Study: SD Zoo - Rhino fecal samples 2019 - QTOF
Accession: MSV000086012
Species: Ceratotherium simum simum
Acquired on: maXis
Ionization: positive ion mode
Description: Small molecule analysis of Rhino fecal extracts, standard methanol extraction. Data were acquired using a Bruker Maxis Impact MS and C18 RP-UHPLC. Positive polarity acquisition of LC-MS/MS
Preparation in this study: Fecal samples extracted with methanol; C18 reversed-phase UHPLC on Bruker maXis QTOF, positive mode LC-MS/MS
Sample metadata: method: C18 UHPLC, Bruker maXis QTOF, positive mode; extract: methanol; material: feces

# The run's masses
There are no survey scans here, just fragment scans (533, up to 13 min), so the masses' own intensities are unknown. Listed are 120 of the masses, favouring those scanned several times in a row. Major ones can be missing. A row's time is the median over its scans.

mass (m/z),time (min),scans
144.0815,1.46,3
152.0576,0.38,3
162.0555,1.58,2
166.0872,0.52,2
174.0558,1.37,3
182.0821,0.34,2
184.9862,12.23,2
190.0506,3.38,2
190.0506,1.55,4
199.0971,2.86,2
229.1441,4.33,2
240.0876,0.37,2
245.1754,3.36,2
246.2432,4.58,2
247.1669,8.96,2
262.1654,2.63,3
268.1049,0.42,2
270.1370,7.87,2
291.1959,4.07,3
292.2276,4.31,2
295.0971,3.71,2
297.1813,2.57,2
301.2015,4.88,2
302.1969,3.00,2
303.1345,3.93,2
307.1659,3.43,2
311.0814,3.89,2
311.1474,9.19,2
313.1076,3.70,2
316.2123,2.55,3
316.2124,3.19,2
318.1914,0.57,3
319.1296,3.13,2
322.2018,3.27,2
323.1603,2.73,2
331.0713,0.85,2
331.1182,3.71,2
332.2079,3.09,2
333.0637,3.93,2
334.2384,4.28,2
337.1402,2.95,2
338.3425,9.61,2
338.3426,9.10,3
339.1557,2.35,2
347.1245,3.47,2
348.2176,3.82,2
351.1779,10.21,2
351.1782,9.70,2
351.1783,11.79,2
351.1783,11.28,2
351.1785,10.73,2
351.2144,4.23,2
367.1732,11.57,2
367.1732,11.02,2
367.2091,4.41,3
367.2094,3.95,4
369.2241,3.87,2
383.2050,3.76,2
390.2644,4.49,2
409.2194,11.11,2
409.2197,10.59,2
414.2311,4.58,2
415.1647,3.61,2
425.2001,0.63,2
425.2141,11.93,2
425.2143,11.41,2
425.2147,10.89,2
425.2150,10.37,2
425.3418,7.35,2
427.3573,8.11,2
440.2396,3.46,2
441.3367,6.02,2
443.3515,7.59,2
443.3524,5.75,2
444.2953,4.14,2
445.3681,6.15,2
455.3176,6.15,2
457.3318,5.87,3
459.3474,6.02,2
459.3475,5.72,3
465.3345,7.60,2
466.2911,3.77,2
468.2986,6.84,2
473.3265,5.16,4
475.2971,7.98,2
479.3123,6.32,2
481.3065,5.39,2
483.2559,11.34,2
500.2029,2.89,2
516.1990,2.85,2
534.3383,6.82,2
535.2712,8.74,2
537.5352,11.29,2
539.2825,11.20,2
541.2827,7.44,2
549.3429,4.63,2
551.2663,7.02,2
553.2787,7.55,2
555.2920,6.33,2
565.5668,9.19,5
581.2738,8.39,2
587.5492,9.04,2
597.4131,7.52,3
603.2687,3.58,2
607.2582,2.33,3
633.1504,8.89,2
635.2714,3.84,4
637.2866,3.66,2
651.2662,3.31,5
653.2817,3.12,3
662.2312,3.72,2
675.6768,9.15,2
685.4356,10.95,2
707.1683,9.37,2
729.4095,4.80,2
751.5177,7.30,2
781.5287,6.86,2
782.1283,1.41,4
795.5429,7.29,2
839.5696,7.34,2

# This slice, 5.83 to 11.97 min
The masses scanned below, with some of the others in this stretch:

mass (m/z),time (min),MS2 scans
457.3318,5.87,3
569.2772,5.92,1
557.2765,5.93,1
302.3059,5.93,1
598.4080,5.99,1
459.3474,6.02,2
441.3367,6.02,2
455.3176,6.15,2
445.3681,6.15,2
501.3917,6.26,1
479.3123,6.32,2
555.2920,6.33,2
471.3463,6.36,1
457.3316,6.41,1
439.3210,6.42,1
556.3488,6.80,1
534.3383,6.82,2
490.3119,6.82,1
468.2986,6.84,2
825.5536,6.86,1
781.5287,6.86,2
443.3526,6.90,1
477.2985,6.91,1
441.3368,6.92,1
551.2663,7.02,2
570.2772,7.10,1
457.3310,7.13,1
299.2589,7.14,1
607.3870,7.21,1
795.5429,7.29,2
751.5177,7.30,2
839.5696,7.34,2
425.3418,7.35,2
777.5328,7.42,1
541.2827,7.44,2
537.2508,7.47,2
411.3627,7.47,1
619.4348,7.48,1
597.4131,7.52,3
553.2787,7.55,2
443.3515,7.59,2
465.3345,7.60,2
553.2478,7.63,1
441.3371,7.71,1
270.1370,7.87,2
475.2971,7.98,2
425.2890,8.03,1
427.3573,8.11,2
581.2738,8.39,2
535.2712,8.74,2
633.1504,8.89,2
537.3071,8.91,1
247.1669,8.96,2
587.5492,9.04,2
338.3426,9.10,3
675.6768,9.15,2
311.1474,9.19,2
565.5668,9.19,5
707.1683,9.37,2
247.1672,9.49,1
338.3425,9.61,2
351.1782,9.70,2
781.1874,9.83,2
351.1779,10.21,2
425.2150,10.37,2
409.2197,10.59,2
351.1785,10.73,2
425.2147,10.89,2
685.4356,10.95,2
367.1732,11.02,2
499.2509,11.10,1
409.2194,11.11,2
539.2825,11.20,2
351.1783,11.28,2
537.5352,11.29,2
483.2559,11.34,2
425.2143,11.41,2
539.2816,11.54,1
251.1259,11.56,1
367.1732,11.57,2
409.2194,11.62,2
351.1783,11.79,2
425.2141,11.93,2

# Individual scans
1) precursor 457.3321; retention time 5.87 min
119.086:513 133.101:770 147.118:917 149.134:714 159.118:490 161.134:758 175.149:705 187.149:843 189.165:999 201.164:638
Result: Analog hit: 3-Hydroxy-11-ursen-28,13-olide | CC1CCC23CCC4(C)C5(C)CCC6C(C)(C)C(O)CCC6(C)C5C=CC4(OC2=O)C3C1C | [M+H]+ | delta +1.9793 | +O -CH2. That gives C29H44O4 ([M+H]+). The scaffold is a hypothesis.
Annotated peaks:
  119.086: C9H11+
  133.101: C10H13+
  147.118: C11H15+
  149.134: C11H17+
  159.118: C12H15+
  161.134: C12H17+
  175.149: C13H19+
  187.149: C14H19+
  189.165: C14H21+
  201.164: C15H21+

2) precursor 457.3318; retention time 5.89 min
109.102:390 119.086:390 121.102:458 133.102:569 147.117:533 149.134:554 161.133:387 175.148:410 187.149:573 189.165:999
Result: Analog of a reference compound (C=C(C)C1CCC2(C(=O)O)CCC3(C)C(CCC4C5(C)CCC(=O)C(C)(C)C5C(O)CC43C)C12); mass difference -14.0157, -CH2. That gives C29H44O4 ([M+H]+). The scaffold is a hypothesis.
Annotated peaks:
  109.102: C8H13+
  119.086: C9H11+
  121.102: C9H13+
  133.102: C10H13+
  147.117: C11H15+
  149.134: C11H17+
  161.133: C12H17+
  175.148: C13H19+
  187.149: C14H19+
  189.165: C14H21+

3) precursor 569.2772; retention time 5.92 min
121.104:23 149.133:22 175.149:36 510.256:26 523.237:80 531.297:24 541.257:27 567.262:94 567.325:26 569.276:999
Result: Mass differences fit C2H6O to 523.237. No formula scored well. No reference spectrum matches.

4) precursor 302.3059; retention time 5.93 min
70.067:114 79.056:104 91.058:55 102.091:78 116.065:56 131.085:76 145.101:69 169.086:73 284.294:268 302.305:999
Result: Ion formula C18H40NO2+; adduct and structure open. Likely class: Fatty Acyls.
Annotated peaks:
  79.056: C6H7+
  284.294: C18H38NO+ loss of H2O
  302.305: C18H40NO2+ (precursor)

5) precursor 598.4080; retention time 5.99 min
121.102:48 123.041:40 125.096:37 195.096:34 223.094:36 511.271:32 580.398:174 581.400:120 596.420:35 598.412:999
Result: Best ion formula, uncertain: C36H56NO6+. This scan alone may not settle the call.

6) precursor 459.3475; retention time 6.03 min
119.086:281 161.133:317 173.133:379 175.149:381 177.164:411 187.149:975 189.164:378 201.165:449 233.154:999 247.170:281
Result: Ion formula C29H47O4+; adduct and structure open. Likely class: Prenol lipids.
Annotated peaks:
  119.086: C9H11+
  161.133: C12H17+
  173.133: C13H17+
  175.149: C13H19+
  177.164: C13H21+
  187.149: C14H19+
  189.164: C14H21+
  201.165: C15H21+
  233.154: C15H21O2+
  247.170: C16H23O2+

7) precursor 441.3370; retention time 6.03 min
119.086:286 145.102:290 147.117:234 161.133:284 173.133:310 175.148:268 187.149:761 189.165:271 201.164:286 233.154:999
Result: Ion formula C29H45O3+; adduct and structure open.
Annotated peaks:
  119.086: C9H11+
  145.102: C11H13+
  147.117: C11H15+
  161.133: C12H17+
  173.133: C13H17+
  175.148: C13H19+
  187.149: C14H19+
  189.165: C14H21+
  201.164: C15H21+
  233.154: C15H21O2+
Structure candidates for C29H44O3 [M+H]+, most likely first:
  Akebonic Acid, C=C1CCC2(C(=O)O)CCC3(C)C(=CCC4C5(C)CCC(O)C(C)(C)C5CCC43C)C2C1: 0.12
  none of these: 0.88

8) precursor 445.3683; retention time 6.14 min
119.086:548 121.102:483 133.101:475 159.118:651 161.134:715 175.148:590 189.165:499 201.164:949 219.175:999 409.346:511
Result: Ion C29H49O3+, likely [M+H]+ of C29H48O3; structure open.
Annotated peaks:
  119.086: C9H11+
  121.102: C9H13+
  133.101: C10H13+
  159.118: C12H15+
  161.134: C12H17+
  175.148: C13H19+
  189.165: C14H21+
  201.164: C15H21+
  219.175: C15H23O+
  409.346: C29H45O+ loss of 2 H2O

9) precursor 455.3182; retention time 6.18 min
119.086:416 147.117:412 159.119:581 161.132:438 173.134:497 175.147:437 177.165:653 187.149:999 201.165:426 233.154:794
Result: Ion formula C29H43O4+; adduct and structure open.
Annotated peaks:
  119.086: C9H11+
  147.117: C11H15+
  159.119: C12H15+
  161.132: C12H17+
  173.134: C13H17+
  175.147: C13H19+
  177.165: C13H21+
  187.149: C14H19+
  201.165: C15H21+
  233.154: C15H21O2+

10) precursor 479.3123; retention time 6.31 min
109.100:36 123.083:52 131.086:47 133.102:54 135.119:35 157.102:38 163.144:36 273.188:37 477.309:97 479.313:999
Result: Best ion formula, uncertain: C29H44NaO4+. Another ion of the same compound would help confirm this.
Annotated peaks:
  123.083: C8H11O+
  131.086: C10H11+
  133.102: C10H13+
  157.102: C12H13+
  273.188: C18H25O2+

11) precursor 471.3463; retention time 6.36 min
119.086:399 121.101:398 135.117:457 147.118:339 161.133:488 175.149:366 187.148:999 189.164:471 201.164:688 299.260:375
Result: Best ion formula, uncertain: C30H47O4+. This scan alone may not settle the call.
Annotated peaks:
  119.086: C9H11+
  121.101: C9H13+
  135.117: C10H15+
  147.118: C11H15+
  161.133: C12H17+
  175.149: C13H19+
  187.148: C14H19+
  189.164: C14H21+
  201.164: C15H21+
  299.260: C18H35O3+

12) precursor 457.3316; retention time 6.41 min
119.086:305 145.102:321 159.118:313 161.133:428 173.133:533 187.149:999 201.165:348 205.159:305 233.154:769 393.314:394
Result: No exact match. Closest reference: Platanic acid, CC(=O)C1CCC2(C(=O)O)CCC3(C)C(CCC4C5(C)CCC(O)C(C)(C)C5CCC43C)C12 ([M+H]+ 459.3469), shifted by -2.0157 (-H2). So [M+H]+ of C29H44O4. Treat the relationship as a lead only.
Annotated peaks:
  119.086: C9H11+
  145.102: C11H13+
  159.118: C12H15+
  161.133: C12H17+
  173.133: C13H17+
  187.149: C14H19+
  201.165: C15H21+
  205.159: C14H21O+
  233.154: C15H21O2+
  393.314: C28H41O+ loss of CH2O2 + H2O

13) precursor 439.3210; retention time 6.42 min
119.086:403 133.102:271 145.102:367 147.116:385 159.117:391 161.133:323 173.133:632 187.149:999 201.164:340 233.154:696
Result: Appears at about the same time as scan 12, and the two masses fit one molecule, C29H44O4, as [M+H]+ there and [M+H-H2O]+ here. That would make the ion C29H43O3+.
Annotated peaks:
  119.086: C9H11+
  133.102: C10H13+
  145.102: C11H13+
  147.116: C11H15+
  159.117: C12H15+
  161.133: C12H17+
  173.133: C13H17+
  187.149: C14H19+
  201.164: C15H21+
  233.154: C15H21O2+

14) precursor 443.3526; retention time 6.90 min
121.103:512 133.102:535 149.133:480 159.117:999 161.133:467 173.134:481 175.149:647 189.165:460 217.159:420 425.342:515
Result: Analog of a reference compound (C=C(C)C1CCC2(C(=O)O)CCC3(C)C(CCC4C5(C)CCC(=O)C(C)(C)C5C(O)CC43C)C12); mass difference -27.9949, -CO. So [M+H]+ of C29H46O3. The scaffold is a hypothesis.
Annotated peaks:
  121.103: C9H13+
  133.102: C10H13+
  149.133: C11H17+
  159.117: C12H15+
  161.133: C12H17+
  173.134: C13H17+
  175.149: C13H19+
  189.165: C14H21+
  217.159: C15H21O+
  425.342: C29H45O2+ loss of H2O

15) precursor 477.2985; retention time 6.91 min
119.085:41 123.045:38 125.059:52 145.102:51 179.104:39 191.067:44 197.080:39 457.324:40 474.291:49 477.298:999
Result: Ion formula C29H42NaO4+; adduct and structure open. Another ion of the same compound would help confirm this.
Annotated peaks:
  123.045: C7H7O2+
  145.102: C11H13+
  179.104: C9H16NaO2+
  477.298: C29H42NaO4+ (precursor)

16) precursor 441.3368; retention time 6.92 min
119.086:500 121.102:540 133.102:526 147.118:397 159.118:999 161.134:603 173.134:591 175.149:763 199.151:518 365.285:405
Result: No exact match. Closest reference: a known compound, C=C(C)C1CCC2(C(=O)O)CCC3(C)C(CCC4C5(C)CCC(=O)C(C)(C)C5C(O)CC43C)C12 ([M+H]+ 471.3469), shifted by -30.0106 (-CH2O). So [M+H]+ of C29H44O3. Treat the relationship as a lead only.
Annotated peaks:
  119.086: C9H11+
  121.102: C9H13+
  133.102: C10H13+
  147.118: C11H15+
  159.118: C12H15+
  161.134: C12H17+
  173.134: C13H17+
  175.149: C13H19+
  199.151: C15H19+

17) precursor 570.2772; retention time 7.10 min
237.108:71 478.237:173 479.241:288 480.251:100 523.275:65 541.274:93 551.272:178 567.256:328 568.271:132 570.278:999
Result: No formula scored well. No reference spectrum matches.

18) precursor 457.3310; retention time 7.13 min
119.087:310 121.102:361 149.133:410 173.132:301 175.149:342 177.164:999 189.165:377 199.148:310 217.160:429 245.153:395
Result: Ion C29H45O4+, likely [M+H]+ of C29H44O4; structure open.
Annotated peaks:
  119.087: C9H11+
  121.102: C9H13+
  149.133: C11H17+
  173.132: C13H17+
  175.149: C13H19+
  177.164: C13H21+
  189.165: C14H21+
  199.148: C15H19+
  217.160: C15H21O+
  245.153: C16H21O2+

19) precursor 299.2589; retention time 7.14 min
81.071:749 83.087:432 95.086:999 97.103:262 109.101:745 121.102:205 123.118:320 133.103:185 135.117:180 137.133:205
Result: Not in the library, but it fragments like FA 18:2;O offset by +2.0157 = +H2. Likely C18H34O3, observed as [M+H]+. Likely change: two more hydrogens (a reduced form). Treat the relationship as a lead only.
Annotated peaks:
  81.071: C6H9+
  83.087: C6H11+
  95.086: C7H11+
  97.103: C7H13+
  109.101: C8H13+
  121.102: C9H13+
  123.118: C9H15+
  133.103: C10H13+
  135.117: C10H15+
  137.133: C10H17+

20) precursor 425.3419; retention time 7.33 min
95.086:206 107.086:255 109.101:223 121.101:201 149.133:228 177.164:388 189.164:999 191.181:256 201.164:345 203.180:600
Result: Ion formula C29H45O2+; adduct and structure open. Likely class: Prenol lipids.
Annotated peaks:
  95.086: C7H11+
  107.086: C8H11+
  109.101: C8H13+
  121.101: C9H13+
  149.133: C11H17+
  177.164: C13H21+
  189.164: C14H21+
  191.181: C14H23+
  201.164: C15H21+
  203.180: C15H23+

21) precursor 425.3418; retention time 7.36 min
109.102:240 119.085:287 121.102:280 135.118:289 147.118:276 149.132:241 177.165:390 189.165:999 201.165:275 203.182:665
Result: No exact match. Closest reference: 3-Hydroxy-11-ursen-28,13-olide, CC1CCC23CCC4(C)C5(C)CCC6C(C)(C)C(O)CCC6(C)C5C=CC4(OC2=O)C3C1C ([M+H-H2O]+ 437.3414), shifted by -12.0000 (-C). Ion formula C29H45O2+. The formula is firmer than the structure.
Annotated peaks:
  109.102: C8H13+
  119.085: C9H11+
  121.102: C9H13+
  135.118: C10H15+
  147.118: C11H15+
  149.132: C11H17+
  177.165: C13H21+
  189.165: C14H21+
  201.165: C15H21+
  203.182: C15H23+

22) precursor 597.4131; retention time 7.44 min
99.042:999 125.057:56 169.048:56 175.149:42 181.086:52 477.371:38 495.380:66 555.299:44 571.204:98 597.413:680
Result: Ion C35H58NaO6+, likely [M+Na]+ of C35H58O6; structure open.
Annotated peaks:
  99.042: C3H8NaO2+
  125.057: C5H10NaO2+
  169.048: C6H10NaO4+
  175.149: C13H19+
  181.086: C10H13O3+
  495.380: C31H52NaO3+
  597.413: C35H58NaO6+ (precursor)

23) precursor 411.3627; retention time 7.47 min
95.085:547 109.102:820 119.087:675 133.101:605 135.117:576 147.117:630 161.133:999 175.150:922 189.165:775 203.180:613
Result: Ion C29H47O+, likely [M+H]+ of C29H46O; structure open.
Annotated peaks:
  95.085: C7H11+
  109.102: C8H13+
  119.087: C9H11+
  133.101: C10H13+
  135.117: C10H15+
  147.117: C11H15+
  161.133: C12H17+
  175.150: C13H19+
  189.165: C14H21+
  203.180: C15H23+
Structure candidates for C29H46O [M+H]+, most likely first:
  CC1(C)CCC2CCC3(C)C(=CCC4C5(C)CCC(=O)C(C)(C)C5CCC43C)C2C1: 0.15
  CC1CCC2(C)CCC3(C)C(=CCC4C5(C)CCC(=O)C(C)C5CCC43C)C2C1C: 0.03
  none of these: 0.82

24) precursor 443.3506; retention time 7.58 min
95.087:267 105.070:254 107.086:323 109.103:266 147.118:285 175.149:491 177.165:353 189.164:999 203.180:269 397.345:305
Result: Ion formula C29H47O3+; adduct and structure open.
Annotated peaks:
  95.087: C7H11+
  105.070: C8H9+
  107.086: C8H11+
  109.103: C8H13+
  147.118: C11H15+
  175.149: C13H19+
  177.165: C13H21+
  189.164: C14H21+
  203.180: C15H23+
  397.345: C28H45O+ loss of CH2O2
Structure candidates for C29H46O3 [M+H]+, most likely first:
  CC(=O)C1CCC2(C=O)CCC3(C)C(CCC4C5(C)CCC(O)C(C)(C)C5CCC43C)C12: 0.18
  C=C(C)C1CCC2(C(=O)O)CCC3C(CCC4C3(C)CCC3C(C)(C)C(O)CCC34C)C12: 0.08
  none of these: 0.74

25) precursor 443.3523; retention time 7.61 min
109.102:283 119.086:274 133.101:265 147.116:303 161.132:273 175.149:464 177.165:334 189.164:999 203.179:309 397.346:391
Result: Ion formula C29H47O3+; adduct and structure open.
Annotated peaks:
  109.102: C8H13+
  119.086: C9H11+
  133.101: C10H13+
  147.116: C11H15+
  161.132: C12H17+
  175.149: C13H19+
  177.165: C13H21+
  189.164: C14H21+
  203.179: C15H23+
  397.346: C28H45O+ loss of CH2O2
Structure candidates for C29H46O3 [M+H]+, most likely first:
  CC(=O)C1CCC2(C=O)CCC3(C)C(CCC4C5(C)CCC(O)C(C)(C)C5CCC43C)C12: 0.18
  C=C(C)C1CCC2(C(=O)O)CCC3C(CCC4C3(C)CCC3C(C)(C)C(O)CCC34C)C12: 0.08
  none of these: 0.74

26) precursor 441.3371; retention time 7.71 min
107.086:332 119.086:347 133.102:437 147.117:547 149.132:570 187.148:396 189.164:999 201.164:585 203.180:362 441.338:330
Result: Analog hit: arjunic acid | CC1(C)CCC2(C(=O)O)CCC3(C)C(=CCC4C5(C)CC(O)C(O)C(C)(C)C5CCC43C)C2C1O | [M+H-H2O]+ | delta -30.0106 | -CH2O. Ion formula C29H45O3+. The scaffold is a hypothesis.
Annotated peaks:
  107.086: C8H11+
  119.086: C9H11+
  133.102: C10H13+
  147.117: C11H15+
  149.132: C11H17+
  187.148: C14H19+
  189.164: C14H21+
  201.164: C15H21+
  203.180: C15H23+
  441.338: C29H45O3+ (precursor)

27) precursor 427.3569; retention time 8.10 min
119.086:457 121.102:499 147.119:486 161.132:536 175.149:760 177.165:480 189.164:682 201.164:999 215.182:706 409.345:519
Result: Ion formula C29H47O2+; adduct and structure open.
Annotated peaks:
  119.086: C9H11+
  121.102: C9H13+
  147.119: C11H15+
  161.132: C12H17+
  175.149: C13H19+
  177.165: C13H21+
  189.164: C14H21+
  201.164: C15H21+
  215.182: C16H23+
  409.345: C29H45O+ loss of H2O

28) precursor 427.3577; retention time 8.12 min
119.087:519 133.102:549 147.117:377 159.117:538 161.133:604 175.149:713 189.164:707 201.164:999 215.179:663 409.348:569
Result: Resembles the [M+H]+ spectrum of Soyaspongenol C (CC1(C)C=CC2(C)CCC3(C)C(=CCC4C5(C)CCC(O)C(C)(CO)C5CCC43C)C2C1, m/z 441.3727); the precursor differs by -CH2. That gives C29H46O2 ([M+H]+). Probably one CH2 fewer (demethylated form or lower homolog); the site is not known. Treat the relationship as a lead only.
Annotated peaks:
  119.087: C9H11+
  133.102: C10H13+
  147.117: C11H15+
  159.117: C12H15+
  161.133: C12H17+
  175.149: C13H19+
  189.164: C14H21+
  201.164: C15H21+
  215.179: C16H23+
  409.348: C29H45O+ loss of H2O

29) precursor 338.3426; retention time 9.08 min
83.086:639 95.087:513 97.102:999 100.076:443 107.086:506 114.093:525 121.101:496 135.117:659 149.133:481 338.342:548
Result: Ion formula C22H44NO+; adduct and structure open. Likely class: Fatty Acyls.
Annotated peaks:
  83.086: C6H11+
  95.087: C7H11+
  97.102: C7H13+
  100.076: C5H10NO+
  107.086: C8H11+
  114.093: C6H12NO+
  121.101: C9H13+
  135.117: C10H15+
  149.133: C11H17+
  338.342: C22H44NO+ (precursor)

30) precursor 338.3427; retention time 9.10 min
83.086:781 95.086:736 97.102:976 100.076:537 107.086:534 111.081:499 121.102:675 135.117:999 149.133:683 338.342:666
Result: Ion formula C22H44NO+; adduct and structure open. Likely class: Fatty Acyls.
Annotated peaks:
  83.086: C6H11+
  95.086: C7H11+
  97.102: C7H13+
  100.076: C5H10NO+
  107.086: C8H11+
  111.081: C7H11O+
  121.102: C9H13+
  135.117: C10H15+
  149.133: C11H17+
  338.342: C22H44NO+ (precursor)

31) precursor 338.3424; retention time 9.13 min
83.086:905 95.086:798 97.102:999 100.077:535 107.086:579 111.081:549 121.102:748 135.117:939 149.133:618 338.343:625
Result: Ion formula C22H44NO+; adduct and structure open. Likely class: Fatty Acyls.
Annotated peaks:
  83.086: C6H11+
  95.086: C7H11+
  97.102: C7H13+
  100.077: C5H10NO+
  107.086: C8H11+
  111.081: C7H11O+
  121.102: C9H13+
  135.117: C10H15+
  149.133: C11H17+
  338.343: C22H44NO+ (precursor)

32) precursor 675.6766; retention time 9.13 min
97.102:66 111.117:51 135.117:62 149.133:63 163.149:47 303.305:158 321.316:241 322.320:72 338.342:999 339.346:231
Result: Ion formula C44H87N2O2+; adduct and structure open. Likely class: Fatty Acyls.
Annotated peaks:
  97.102: C7H13+
  111.117: C8H15+
  135.117: C10H15+
  149.133: C11H17+
  163.149: C12H19+
  303.305: C22H39+
  321.316: C22H41O+
  338.342: C22H44NO+

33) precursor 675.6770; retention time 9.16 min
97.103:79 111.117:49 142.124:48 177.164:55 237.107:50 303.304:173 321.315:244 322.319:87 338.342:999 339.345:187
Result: Ion formula C44H87N2O2+; adduct and structure open. Likely class: Fatty Acyls.
Annotated peaks:
  97.103: C7H13+
  111.117: C8H15+
  142.124: C8H16NO+
  177.164: C13H21+
  321.315: C22H41O+
  338.342: C22H44NO+

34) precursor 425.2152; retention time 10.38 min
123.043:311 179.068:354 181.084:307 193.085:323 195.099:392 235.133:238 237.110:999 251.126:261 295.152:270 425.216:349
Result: Ion C20H34NaO8+, likely [M+Na]+ of C20H34O8; structure open.
Annotated peaks:
  123.043: C5H8NaO2+
  179.068: C8H12NaO3+
  181.084: C8H14NaO3+
  193.085: C9H14NaO3+
  195.099: C9H16NaO3+
  237.110: C11H18NaO4+
  251.126: C12H20NaO4+
  295.152: C14H24NaO5+
  425.216: C20H34NaO8+ (precursor)

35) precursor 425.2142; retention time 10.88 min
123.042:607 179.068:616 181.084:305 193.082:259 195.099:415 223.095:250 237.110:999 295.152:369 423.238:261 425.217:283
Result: Ion C20H34NaO8+, likely [M+Na]+ of C20H34O8; structure open.
Annotated peaks:
  123.042: C5H8NaO2+
  179.068: C8H12NaO3+
  181.084: C8H14NaO3+
  195.099: C9H16NaO3+
  223.095: C10H16NaO4+
  237.110: C11H18NaO4+
  295.152: C14H24NaO5+
  425.217: C20H34NaO8+ (precursor)

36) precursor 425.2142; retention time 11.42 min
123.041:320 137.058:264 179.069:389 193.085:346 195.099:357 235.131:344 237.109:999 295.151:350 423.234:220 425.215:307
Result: Ion C20H34NaO8+, likely [M+Na]+ of C20H34O8; structure open.
Annotated peaks:
  123.041: C5H8NaO2+
  137.058: C6H10NaO2+
  179.069: C8H12NaO3+
  193.085: C9H14NaO3+
  195.099: C9H16NaO3+
  235.131: C12H20NaO3+
  237.109: C11H18NaO4+
  295.151: C14H24NaO5+
  425.215: C20H34NaO8+ (precursor)

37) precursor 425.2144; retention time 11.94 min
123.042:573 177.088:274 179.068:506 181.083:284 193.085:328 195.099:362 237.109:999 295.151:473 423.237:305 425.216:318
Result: Ion C20H34NaO8+, likely [M+Na]+ of C20H34O8; structure open.
Annotated peaks:
  123.042: C5H8NaO2+
  177.088: C9H14NaO2+
  179.068: C8H12NaO3+
  181.083: C8H14NaO3+
  193.085: C9H14NaO3+
  195.099: C9H16NaO3+
  237.109: C11H18NaO4+
  295.151: C14H24NaO5+
  425.216: C20H34NaO8+ (precursor)

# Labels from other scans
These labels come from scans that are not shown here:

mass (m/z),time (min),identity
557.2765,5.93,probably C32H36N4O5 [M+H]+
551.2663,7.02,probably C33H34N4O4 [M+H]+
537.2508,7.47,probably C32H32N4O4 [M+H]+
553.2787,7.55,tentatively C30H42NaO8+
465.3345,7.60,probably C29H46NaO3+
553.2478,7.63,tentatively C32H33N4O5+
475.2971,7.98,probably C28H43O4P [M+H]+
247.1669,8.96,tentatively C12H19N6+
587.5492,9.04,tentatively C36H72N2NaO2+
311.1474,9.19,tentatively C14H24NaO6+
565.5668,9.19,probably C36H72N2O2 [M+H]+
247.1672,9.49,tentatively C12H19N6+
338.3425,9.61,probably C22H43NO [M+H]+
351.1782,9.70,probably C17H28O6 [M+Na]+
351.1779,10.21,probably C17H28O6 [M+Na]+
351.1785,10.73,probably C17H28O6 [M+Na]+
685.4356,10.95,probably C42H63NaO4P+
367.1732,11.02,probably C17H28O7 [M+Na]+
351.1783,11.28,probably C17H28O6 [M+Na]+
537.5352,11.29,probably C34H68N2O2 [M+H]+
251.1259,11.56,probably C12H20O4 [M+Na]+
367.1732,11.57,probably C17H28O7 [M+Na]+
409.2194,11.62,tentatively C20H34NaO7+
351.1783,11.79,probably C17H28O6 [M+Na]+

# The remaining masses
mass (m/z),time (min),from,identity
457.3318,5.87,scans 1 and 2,probably C29H44O4 [M+H]+
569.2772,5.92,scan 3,not assigned
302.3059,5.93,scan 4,C18H40NO2+
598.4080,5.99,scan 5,tentatively C36H56NO6+
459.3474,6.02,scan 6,C29H47O4+
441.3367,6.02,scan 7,C29H45O3+
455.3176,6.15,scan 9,C29H43O4+
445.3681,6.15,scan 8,probably C29H48O3 [M+H]+
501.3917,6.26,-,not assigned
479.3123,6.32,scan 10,tentatively C29H44NaO4+
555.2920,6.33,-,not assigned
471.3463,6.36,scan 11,tentatively C30H47O4+
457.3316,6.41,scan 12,probably C29H44O4 [M+H]+
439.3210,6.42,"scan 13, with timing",probably [M+H-H2O]+ of the molecule that gives 457.3316 (C29H44O4)
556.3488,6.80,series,"likely an ethoxylated polymer, in a series with steps of C2H4O"
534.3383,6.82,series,"likely an ethoxylated polymer, in a series with steps of C2H4O"
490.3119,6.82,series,"likely an ethoxylated polymer, in a series with steps of C2H4O"
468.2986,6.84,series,"likely an ethoxylated polymer, in a series with steps of C2H4O"
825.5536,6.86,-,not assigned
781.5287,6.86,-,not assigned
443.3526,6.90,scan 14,probably C29H46O3 [M+H]+
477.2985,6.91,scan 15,probably C29H42NaO4+
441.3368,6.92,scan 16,probably C29H44O3 [M+H]+
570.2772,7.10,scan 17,not assigned
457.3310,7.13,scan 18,probably C29H44O4 [M+H]+
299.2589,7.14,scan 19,probably C18H34O3 [M+H]+
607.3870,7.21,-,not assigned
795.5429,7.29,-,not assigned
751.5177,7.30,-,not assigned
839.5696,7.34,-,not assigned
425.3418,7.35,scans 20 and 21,C29H45O2+
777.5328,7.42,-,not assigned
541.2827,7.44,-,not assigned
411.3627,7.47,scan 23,probably C29H46O [M+H]+
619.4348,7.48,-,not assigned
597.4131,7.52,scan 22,probably C35H58O6 [M+Na]+
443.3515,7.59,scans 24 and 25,C29H47O3+
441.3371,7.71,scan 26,C29H45O3+
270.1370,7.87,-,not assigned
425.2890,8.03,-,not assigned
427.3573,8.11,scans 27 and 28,probably C29H46O2 [M+H]+
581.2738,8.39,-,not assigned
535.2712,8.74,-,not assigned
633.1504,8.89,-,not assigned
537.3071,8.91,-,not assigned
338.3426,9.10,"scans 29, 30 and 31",C22H44NO+
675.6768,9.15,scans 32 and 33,C44H87N2O2+
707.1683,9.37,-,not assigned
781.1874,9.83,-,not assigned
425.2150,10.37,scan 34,probably C20H34O8 [M+Na]+
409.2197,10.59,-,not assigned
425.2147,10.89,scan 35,probably C20H34O8 [M+Na]+
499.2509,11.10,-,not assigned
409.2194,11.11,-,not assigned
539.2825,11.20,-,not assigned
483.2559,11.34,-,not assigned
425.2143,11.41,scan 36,probably C20H34O8 [M+Na]+
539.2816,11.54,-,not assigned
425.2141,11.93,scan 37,probably C20H34O8 [M+Na]+

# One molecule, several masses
- At 6.41 min, 2 masses probably come from one molecule, C29H44O4: 457.3316 [M+H]+ and 439.3210 [M+H-H2O]+.